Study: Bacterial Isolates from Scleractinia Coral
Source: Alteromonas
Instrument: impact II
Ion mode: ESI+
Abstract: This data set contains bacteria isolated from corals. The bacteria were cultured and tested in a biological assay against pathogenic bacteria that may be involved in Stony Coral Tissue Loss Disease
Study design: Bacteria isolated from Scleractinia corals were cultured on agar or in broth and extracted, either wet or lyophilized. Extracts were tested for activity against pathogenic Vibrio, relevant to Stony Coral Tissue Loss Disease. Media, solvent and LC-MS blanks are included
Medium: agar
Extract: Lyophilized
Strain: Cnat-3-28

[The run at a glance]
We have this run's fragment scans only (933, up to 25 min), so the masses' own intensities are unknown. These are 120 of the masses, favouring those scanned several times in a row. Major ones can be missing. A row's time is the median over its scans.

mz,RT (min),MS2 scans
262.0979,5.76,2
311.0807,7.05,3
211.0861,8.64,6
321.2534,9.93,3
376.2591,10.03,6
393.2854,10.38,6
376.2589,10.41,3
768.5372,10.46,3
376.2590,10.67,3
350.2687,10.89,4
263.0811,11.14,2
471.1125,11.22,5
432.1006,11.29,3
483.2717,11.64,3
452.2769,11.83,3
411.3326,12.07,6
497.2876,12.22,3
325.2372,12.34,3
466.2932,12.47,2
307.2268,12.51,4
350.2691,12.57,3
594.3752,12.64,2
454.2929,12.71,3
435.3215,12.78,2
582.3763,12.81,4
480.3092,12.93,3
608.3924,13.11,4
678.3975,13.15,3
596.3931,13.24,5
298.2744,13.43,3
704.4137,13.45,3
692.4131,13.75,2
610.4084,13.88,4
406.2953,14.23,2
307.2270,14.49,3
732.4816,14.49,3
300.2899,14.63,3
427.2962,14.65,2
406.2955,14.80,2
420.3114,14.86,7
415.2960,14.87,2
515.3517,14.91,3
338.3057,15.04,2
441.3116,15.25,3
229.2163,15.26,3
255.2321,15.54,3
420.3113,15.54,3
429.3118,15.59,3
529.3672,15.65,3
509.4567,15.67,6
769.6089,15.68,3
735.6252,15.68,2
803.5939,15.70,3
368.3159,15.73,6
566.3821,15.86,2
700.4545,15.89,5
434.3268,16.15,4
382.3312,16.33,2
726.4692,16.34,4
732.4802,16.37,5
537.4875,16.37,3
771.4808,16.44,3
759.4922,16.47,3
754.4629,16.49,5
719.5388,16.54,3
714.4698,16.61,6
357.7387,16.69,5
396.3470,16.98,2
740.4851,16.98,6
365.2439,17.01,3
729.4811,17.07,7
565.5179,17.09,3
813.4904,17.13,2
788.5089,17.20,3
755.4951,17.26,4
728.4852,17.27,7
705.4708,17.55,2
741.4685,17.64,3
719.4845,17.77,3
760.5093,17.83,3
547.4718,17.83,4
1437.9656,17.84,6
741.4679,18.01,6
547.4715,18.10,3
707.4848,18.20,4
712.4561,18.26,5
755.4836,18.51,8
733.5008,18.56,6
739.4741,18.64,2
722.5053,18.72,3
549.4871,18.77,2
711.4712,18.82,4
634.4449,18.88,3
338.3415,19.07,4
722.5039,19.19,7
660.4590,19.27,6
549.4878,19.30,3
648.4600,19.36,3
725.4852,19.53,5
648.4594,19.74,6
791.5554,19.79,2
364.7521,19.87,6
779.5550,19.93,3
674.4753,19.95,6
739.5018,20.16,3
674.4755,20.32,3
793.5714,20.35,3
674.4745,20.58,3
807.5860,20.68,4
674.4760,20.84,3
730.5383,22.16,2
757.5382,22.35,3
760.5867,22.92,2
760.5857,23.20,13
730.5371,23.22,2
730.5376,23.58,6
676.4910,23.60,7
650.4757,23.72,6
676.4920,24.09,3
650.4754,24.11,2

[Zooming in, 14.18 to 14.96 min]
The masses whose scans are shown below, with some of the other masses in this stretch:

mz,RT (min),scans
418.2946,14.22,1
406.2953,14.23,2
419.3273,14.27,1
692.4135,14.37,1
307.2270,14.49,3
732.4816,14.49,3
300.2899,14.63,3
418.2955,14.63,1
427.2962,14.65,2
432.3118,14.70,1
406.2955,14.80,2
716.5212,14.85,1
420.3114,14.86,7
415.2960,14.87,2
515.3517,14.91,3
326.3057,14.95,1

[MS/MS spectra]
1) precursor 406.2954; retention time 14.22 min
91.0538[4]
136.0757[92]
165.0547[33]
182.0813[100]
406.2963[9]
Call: [M+H]+ of C24H39NO4; probably Tyr-C15:0, CCCCCCCCCCCCCCC(=O)NC(Cc1ccc(O)cc1)C(=O)O or a near isomer. Likely class: Carboxylic acids and derivatives.
Peak formulas, by exact mass: 406.2963 = C24H40NO4+ (precursor) | 182.0813 = C9H12NO3+ | 165.0547 = C9H9O3+ | 136.0757 = C8H10NO+ | 91.0538 = C7H7+

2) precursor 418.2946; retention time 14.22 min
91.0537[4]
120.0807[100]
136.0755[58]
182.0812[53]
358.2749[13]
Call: Likely formula C25H39NO4 ([M+H]+, ion C25H40NO4+). Likely class: Carboxylic acids and derivatives.
Peak formulas, by exact mass: 358.2749 = C23H36NO2+ (loss of C2H4O2) | 182.0812 = C9H12NO3+ | 136.0755 = C8H10NO+ | 120.0807 = C8H10N+

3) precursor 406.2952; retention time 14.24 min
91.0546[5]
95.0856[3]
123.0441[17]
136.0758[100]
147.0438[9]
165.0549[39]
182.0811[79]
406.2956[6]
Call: Tyr-C15:0, C24H39NO4, [M+H]+, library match (level 2). SMILES c1(CC(NC(=O)CCCCCCCCCCCCCC)C(=O)O)ccc(O)cc1 Chain, branch and double-bond positions are not determined. Belongs to Organic acids and derivatives / Carboxylic acids and derivatives.
Peak formulas, by exact mass: 406.2956 = C24H40NO4+ (precursor) | 182.0811 = C9H12NO3+ | 165.0549 = C9H9O3+ | 147.0438 = C9H7O2+ | 136.0758 = C8H10NO+ | 123.0441 = C7H7O2+ | 95.0856 = C7H11+ | 91.0546 = C7H7+

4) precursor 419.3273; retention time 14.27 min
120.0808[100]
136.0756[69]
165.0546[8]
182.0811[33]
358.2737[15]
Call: Ion formula probably C25H43N2O3+. Likely class: Carboxylic acids and derivatives.
Peak formulas, by exact mass: 358.2737 = C23H36NO2+ (loss of C2H7NO) | 182.0811 = C9H12NO3+ | 165.0546 = C9H9O3+ | 136.0756 = C8H10NO+ | 120.0808 = C8H10N+

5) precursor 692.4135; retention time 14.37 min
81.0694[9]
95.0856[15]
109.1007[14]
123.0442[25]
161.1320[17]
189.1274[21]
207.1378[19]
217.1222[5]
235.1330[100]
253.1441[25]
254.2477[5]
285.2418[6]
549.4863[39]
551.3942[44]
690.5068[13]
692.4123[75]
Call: Neutral losses: C2H8NO4P to 551.3942. Low-mass fragments fit 161.1320 C12H17+, 123.0442 C7H7O2+, 109.1007 C8H13+, 95.0856 C7H11+, 81.0694 C6H9+.

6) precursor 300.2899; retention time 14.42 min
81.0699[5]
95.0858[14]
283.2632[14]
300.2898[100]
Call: The ion is C18H38NO2+.
Peak formulas, by exact mass: 300.2898 = C18H38NO2+ (precursor) | 283.2632 = C18H35O2+ (loss of NH3) | 95.0858 = C7H11+ | 81.0699 = C6H9+

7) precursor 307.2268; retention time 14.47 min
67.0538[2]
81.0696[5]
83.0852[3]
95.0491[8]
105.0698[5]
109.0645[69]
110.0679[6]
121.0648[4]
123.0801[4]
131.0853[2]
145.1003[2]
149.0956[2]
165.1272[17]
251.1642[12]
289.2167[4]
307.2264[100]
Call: The ion is C19H31O3+.
Peak formulas, by exact mass: 307.2264 = C19H31O3+ (precursor) | 289.2167 = C19H29O2+ (loss of H2O) | 251.1642 = C15H23O3+ (loss of C4H8) | 165.1272 = C11H17O+ (loss of C8H14O2) | 123.0801 = C8H11O+ (loss of C11H20O2) | 121.0648 = C8H9O+ (loss of C11H22O2) | 109.0645 = C7H9O+ (loss of C12H22O2) | 105.0698 = C8H9+ | 95.0491 = C6H7O+ | 81.0696 = C6H9+

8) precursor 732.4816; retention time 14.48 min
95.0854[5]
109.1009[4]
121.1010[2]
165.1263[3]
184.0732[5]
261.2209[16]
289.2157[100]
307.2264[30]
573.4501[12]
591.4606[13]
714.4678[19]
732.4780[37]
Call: Ion formula probably C38H71NO10P+.
Peak formulas, by exact mass: 732.4780 = C38H71NO10P+ (precursor) | 714.4678 = C38H69NO9P+ (loss of H2O) | 591.4606 = C36H63O6+ (loss of C2H8NO4P) | 573.4501 = C36H61O5+ | 307.2264 = C19H31O3+ | 289.2157 = C19H29O2+ | 261.2209 = C18H29O+ | 184.0732 = C5H15NO4P+ | 109.1009 = C8H13+ | 95.0854 = C7H11+

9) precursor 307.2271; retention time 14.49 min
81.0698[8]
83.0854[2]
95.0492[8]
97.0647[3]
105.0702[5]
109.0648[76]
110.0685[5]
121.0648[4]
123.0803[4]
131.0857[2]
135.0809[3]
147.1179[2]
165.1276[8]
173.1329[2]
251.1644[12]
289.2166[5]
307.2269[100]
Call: The ion is C19H31O3+.
Peak formulas, by exact mass: 307.2269 = C19H31O3+ (precursor) | 289.2166 = C19H29O2+ (loss of H2O) | 251.1644 = C15H23O3+ (loss of C4H8) | 165.1276 = C11H17O+ (loss of C8H14O2) | 123.0803 = C8H11O+ (loss of C11H20O2) | 121.0648 = C8H9O+ (loss of C11H22O2) | 109.0648 = C7H9O+ (loss of C12H22O2) | 105.0702 = C8H9+ | 95.0492 = C6H7O+ | 81.0698 = C6H9+

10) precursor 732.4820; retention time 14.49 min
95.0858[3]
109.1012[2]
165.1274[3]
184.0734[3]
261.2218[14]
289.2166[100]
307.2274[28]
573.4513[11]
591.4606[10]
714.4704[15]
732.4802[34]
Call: A weak lead: PS 32:2, C38H70NO10P, [M+H]+.
Peak formulas, by exact mass: 732.4802 = C38H71NO10P+ (precursor) | 714.4704 = C38H69NO9P+ (loss of H2O) | 591.4606 = C36H63O6+ (loss of C2H8NO4P) | 573.4513 = C36H61O5+ | 307.2274 = C19H31O3+ | 289.2166 = C19H29O2+ | 261.2218 = C18H29O+

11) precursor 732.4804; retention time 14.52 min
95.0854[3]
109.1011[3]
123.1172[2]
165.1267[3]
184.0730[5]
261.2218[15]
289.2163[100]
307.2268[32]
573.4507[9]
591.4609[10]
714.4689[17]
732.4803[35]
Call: A weak lead: PS 32:2, C38H70NO10P, [M+H]+.
Peak formulas, by exact mass: 732.4803 = C38H71NO10P+ (precursor) | 714.4689 = C38H69NO9P+ (loss of H2O) | 591.4609 = C36H63O6+ (loss of C2H8NO4P) | 573.4507 = C36H61O5+ | 307.2268 = C19H31O3+ | 289.2163 = C19H29O2+ | 261.2218 = C18H29O+ | 184.0730 = C5H15NO4P+

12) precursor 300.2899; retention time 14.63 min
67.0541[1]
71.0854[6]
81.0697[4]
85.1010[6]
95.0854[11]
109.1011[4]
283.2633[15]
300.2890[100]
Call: The ion is C18H38NO2+. Likely class: Organonitrogen compounds.
Peak formulas, by exact mass: 300.2890 = C18H38NO2+ (precursor) | 283.2633 = C18H35O2+ (loss of NH3) | 109.1011 = C8H13+ | 95.0854 = C7H11+ | 85.1010 = C6H13+ | 81.0697 = C6H9+ | 71.0854 = C5H11+ | 67.0541 = C5H7+

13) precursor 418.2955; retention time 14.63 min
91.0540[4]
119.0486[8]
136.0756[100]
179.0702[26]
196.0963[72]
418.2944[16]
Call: A weak lead: FA 16:1 amide of tyrosine, C25H39NO4, [M+H]+.
Peak formulas, by exact mass: 418.2944 = C25H40NO4+ (precursor) | 196.0963 = C10H14NO3+ | 179.0702 = C10H11O3+ | 136.0756 = C8H10NO+ | 119.0486 = C8H7O+

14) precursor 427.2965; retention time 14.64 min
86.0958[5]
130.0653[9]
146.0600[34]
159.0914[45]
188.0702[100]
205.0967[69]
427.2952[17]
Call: Likely formula C26H38N2O3 ([M+H]+, ion C26H39N2O3+). Likely class: Carboxylic acids and derivatives.
Peak formulas, by exact mass: 427.2952 = C26H39N2O3+ (precursor) | 205.0967 = C11H13N2O2+ | 188.0702 = C11H10NO2+ | 159.0914 = C10H11N2+ | 146.0600 = C9H8NO+ | 130.0653 = C9H8N+ | 86.0958 = C5H12N+

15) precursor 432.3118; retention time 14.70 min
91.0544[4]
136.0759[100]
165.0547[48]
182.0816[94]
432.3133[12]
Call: Likely the lipid FA 17:1 amide of tyrosine (C26H41NO4, [M+H]+).
Peak formulas, by exact mass: 432.3133 = C26H42NO4+ (precursor) | 182.0816 = C9H12NO3+ | 165.0547 = C9H9O3+ | 136.0759 = C8H10NO+

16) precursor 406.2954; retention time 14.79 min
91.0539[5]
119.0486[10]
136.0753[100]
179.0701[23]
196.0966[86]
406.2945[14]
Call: [M+H]+ of C24H39NO4; probably methyl 3-(4-hydroxyphenyl)-2-(tetradecanoylamino)propanoate, CCCCCCCCCCCCCC(=O)NC(Cc1ccc(O)cc1)C(=O)OC or a near isomer. Likely class: Carboxylic acids and derivatives.
Peak formulas, by exact mass: 406.2945 = C24H40NO4+ (precursor) | 196.0966 = C10H14NO3+ | 179.0701 = C10H11O3+ | 136.0753 = C8H10NO+ | 119.0486 = C8H7O+ | 91.0539 = C7H7+

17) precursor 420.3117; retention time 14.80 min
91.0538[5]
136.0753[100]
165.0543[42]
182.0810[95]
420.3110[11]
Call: [M+H]+ of C25H41NO4; probably Tyr-C16:0, CCCCCCCCCCCCCCCC(=O)NC(Cc1ccc(O)cc1)C(=O)O or a near isomer. Likely class: Carboxylic acids and derivatives.
Peak formulas, by exact mass: 420.3110 = C25H42NO4+ (precursor) | 182.0810 = C9H12NO3+ | 165.0543 = C9H9O3+ | 136.0753 = C8H10NO+ | 91.0538 = C7H7+

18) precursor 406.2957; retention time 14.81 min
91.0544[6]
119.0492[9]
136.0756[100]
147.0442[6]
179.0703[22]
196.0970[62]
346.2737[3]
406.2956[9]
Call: [M+H]+ of C24H39NO4; probably methyl 3-(4-hydroxyphenyl)-2-(tetradecanoylamino)propanoate, CCCCCCCCCCCCCC(=O)NC(Cc1ccc(O)cc1)C(=O)OC or a near isomer. Likely class: Carboxylic acids and derivatives.
Peak formulas, by exact mass: 406.2956 = C24H40NO4+ (precursor) | 196.0970 = C10H14NO3+ | 179.0703 = C10H11O3+ | 147.0442 = C9H7O2+ | 136.0756 = C8H10NO+ | 119.0492 = C8H7O+ | 91.0544 = C7H7+

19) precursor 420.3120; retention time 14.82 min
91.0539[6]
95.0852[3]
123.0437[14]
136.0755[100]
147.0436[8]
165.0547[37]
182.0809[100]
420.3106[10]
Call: Neutral formula C25H41NO4 ([M+H]+); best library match Tyr-C16:0, SMILES CCCCCCCCCCCCCCCC(=O)NC(Cc1ccc(O)cc1)C(=O)O. Branching and double-bond position are not determined by this spectrum. (Carboxylic acids and derivatives).
Peak formulas, by exact mass: 420.3106 = C25H42NO4+ (precursor) | 182.0809 = C9H12NO3+ | 165.0547 = C9H9O3+ | 147.0436 = C9H7O2+ | 136.0755 = C8H10NO+ | 123.0437 = C7H7O2+ | 95.0852 = C7H11+ | 91.0539 = C7H7+

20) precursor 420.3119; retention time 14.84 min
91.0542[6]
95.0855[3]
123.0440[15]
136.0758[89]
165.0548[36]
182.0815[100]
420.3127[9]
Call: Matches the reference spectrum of Tyr-C16:0. Formula C25H41NO4, ion [M+H]+, structure CCCCCCCCCCCCCCCC(=O)NC(Cc1ccc(O)cc1)C(=O)O. Branching and double-bond position are not determined by this spectrum. (Organic acids and derivatives > Carboxylic acids and derivatives).
Peak formulas, by exact mass: 420.3127 = C25H42NO4+ (precursor) | 182.0815 = C9H12NO3+ | 165.0548 = C9H9O3+ | 136.0758 = C8H10NO+ | 123.0440 = C7H7O2+ | 95.0855 = C7H11+ | 91.0542 = C7H7+

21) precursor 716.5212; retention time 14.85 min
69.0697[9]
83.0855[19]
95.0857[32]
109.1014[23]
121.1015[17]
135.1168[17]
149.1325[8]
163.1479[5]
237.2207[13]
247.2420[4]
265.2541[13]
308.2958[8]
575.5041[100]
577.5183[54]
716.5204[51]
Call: [M+H]+ of PE 34:2, C39H74NO8P (rule-based lipid annotation).
Peak formulas, by exact mass: 716.5204 = C39H75NO8P+ (precursor) | 577.5183 = C37H69O4+ (loss of C2H6NO4P) | 575.5041 = C37H67O4+ (loss of C2H8NO4P) | 308.2958 = C20H38NO+ | 247.2420 = C18H31+ | 237.2207 = C16H29O+ | 163.1479 = C12H19+ | 149.1325 = C11H17+ | 109.1014 = C8H13+ | 95.0857 = C7H11+ | 83.0855 = C6H11+ | 69.0697 = C5H9+

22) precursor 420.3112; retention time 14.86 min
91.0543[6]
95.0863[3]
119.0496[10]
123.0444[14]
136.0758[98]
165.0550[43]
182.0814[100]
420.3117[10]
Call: Level 2: Tyr-C16:0 | C25H41NO4 | [M+H]+ | CCCCCCCCCCCCCCCC(=O)NC(Cc1ccc(O)cc1)C(=O)O Chain, branch and double-bond positions are not determined. Class: Carboxylic acids and derivatives.
Peak formulas, by exact mass: 420.3117 = C25H42NO4+ (precursor) | 182.0814 = C9H12NO3+ | 165.0550 = C9H9O3+ | 136.0758 = C8H10NO+ | 123.0444 = C7H7O2+ | 119.0496 = C8H7O+ | 95.0863 = C7H11+ | 91.0543 = C7H7+

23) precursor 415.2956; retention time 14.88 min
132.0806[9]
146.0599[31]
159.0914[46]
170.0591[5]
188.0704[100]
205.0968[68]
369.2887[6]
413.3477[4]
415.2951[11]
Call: [M+H]+, C25H38N2O3, CCCCCCCCCCCCCC(=O)NC(Cc1c[nH]c2ccccc12)C(=O)O, Trp-C14:0 [level 2] The spectrum does not place double bonds or branches.
Peak formulas, by exact mass: 415.2951 = C25H39N2O3+ (precursor) | 369.2887 = C24H37N2O+ (loss of CH2O2) | 205.0968 = C11H13N2O2+ | 188.0704 = C11H10NO2+ | 170.0591 = C11H8NO+ | 159.0914 = C10H11N2+ | 146.0599 = C9H8NO+ | 132.0806 = C9H10N+

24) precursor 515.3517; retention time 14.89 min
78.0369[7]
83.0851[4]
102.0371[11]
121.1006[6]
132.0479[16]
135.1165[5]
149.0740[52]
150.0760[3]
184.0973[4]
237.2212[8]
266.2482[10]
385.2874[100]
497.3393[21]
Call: Likely formula C27H50N2O5S ([M+H]+, ion C27H51N2O5S+). Likely class: Fatty Acyls.
Possible structures for C27H50N2O5S [M+H]+ (probability): CCCCCCC=CCCCCCCCC(=O)SCCNC(=O)CCNC(=O)C(O)C(C)(C)CO (in silico) 0.17 | none of these 0.83
Peak formulas, by exact mass: 497.3393 = C27H49N2O4S+ (loss of H2O) | 385.2874 = C21H41N2O2S+ (loss of C6H10O3) | 266.2482 = C17H32NO+ | 237.2212 = C16H29O+ | 149.0740 = C5H13N2OS+ | 132.0479 = C5H10NOS+ | 102.0371 = C4H8NS+ | 83.0851 = C6H11+ | 78.0369 = C2H8NS+

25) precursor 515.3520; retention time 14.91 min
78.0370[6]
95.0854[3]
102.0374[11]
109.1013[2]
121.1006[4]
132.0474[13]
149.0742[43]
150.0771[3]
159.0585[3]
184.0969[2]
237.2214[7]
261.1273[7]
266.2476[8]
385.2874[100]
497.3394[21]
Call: Likely formula C27H50N2O5S ([M+H]+, ion C27H51N2O5S+). Likely class: Fatty Acyls.
Possible structures for C27H50N2O5S [M+H]+ (probability): CCCCCCC=CCCCCCCCC(=O)SCCNC(=O)CCNC(=O)C(O)C(C)(C)CO (in silico) 0.17 | none of these 0.83
Peak formulas, by exact mass: 497.3394 = C27H49N2O4S+ (loss of H2O) | 385.2874 = C21H41N2O2S+ (loss of C6H10O3) | 266.2476 = C17H32NO+ | 237.2214 = C16H29O+ | 149.0742 = C5H13N2OS+ | 132.0474 = C5H10NOS+ | 102.0374 = C4H8NS+ | 78.0370 = C2H8NS+

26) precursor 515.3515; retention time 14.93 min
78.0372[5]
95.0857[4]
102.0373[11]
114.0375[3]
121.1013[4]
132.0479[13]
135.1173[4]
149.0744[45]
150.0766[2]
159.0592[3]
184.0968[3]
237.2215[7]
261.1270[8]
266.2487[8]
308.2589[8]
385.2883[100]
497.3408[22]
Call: Likely formula C27H50N2O5S ([M+H]+, ion C27H51N2O5S+). Likely class: Fatty Acyls.
Possible structures for C27H50N2O5S [M+H]+ (probability): CCCCCCC=CCCCCCCCC(=O)SCCNC(=O)CCNC(=O)C(O)C(C)(C)CO (in silico) 0.17 | none of these 0.83
Peak formulas, by exact mass: 497.3408 = C27H49N2O4S+ (loss of H2O) | 385.2883 = C21H41N2O2S+ (loss of C6H10O3) | 308.2589 = C19H34NO2+ | 266.2487 = C17H32NO+ | 237.2215 = C16H29O+ | 149.0744 = C5H13N2OS+ | 132.0479 = C5H10NOS+ | 102.0373 = C4H8NS+ | 95.0857 = C7H11+ | 78.0372 = C2H8NS+

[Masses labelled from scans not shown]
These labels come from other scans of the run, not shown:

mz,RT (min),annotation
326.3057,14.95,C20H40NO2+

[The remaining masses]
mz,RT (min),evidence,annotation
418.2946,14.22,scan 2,probably C25H39NO4 [M+H]+
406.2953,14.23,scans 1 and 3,"likely Tyr-C15:0 or an isomer, C24H39NO4 [M+H]+"
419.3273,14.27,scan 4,tentatively C25H43N2O3+
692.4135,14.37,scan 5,unlabelled
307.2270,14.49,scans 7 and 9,C19H31O3+
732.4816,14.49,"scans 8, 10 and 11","tentatively PS 32:2, C38H70NO10P [M+H]+"
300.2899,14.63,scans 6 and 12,C18H38NO2+
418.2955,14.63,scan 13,"tentatively FA 16:1 amide of tyrosine, C25H39NO4 [M+H]+"
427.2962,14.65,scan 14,probably C26H38N2O3 [M+H]+
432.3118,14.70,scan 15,"likely FA 17:1 amide of tyrosine, C26H41NO4 [M+H]+"
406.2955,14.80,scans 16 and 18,"likely methyl 3-(4-hydroxyphenyl)-2-(tetradecanoylamino)propanoate or an isomer, C24H39NO4 [M+H]+"
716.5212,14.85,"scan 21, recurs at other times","PE 34:2, C39H74NO8P [M+H]+ (perhaps background, or a peak's tail)"
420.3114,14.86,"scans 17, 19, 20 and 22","likely Tyr-C16:0 or an isomer, C25H41NO4 [M+H]+"
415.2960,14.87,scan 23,"putatively Trp-C14:0 or an isomer, C25H38N2O3 [M+H]+"
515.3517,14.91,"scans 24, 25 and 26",probably C27H50N2O5S [M+H]+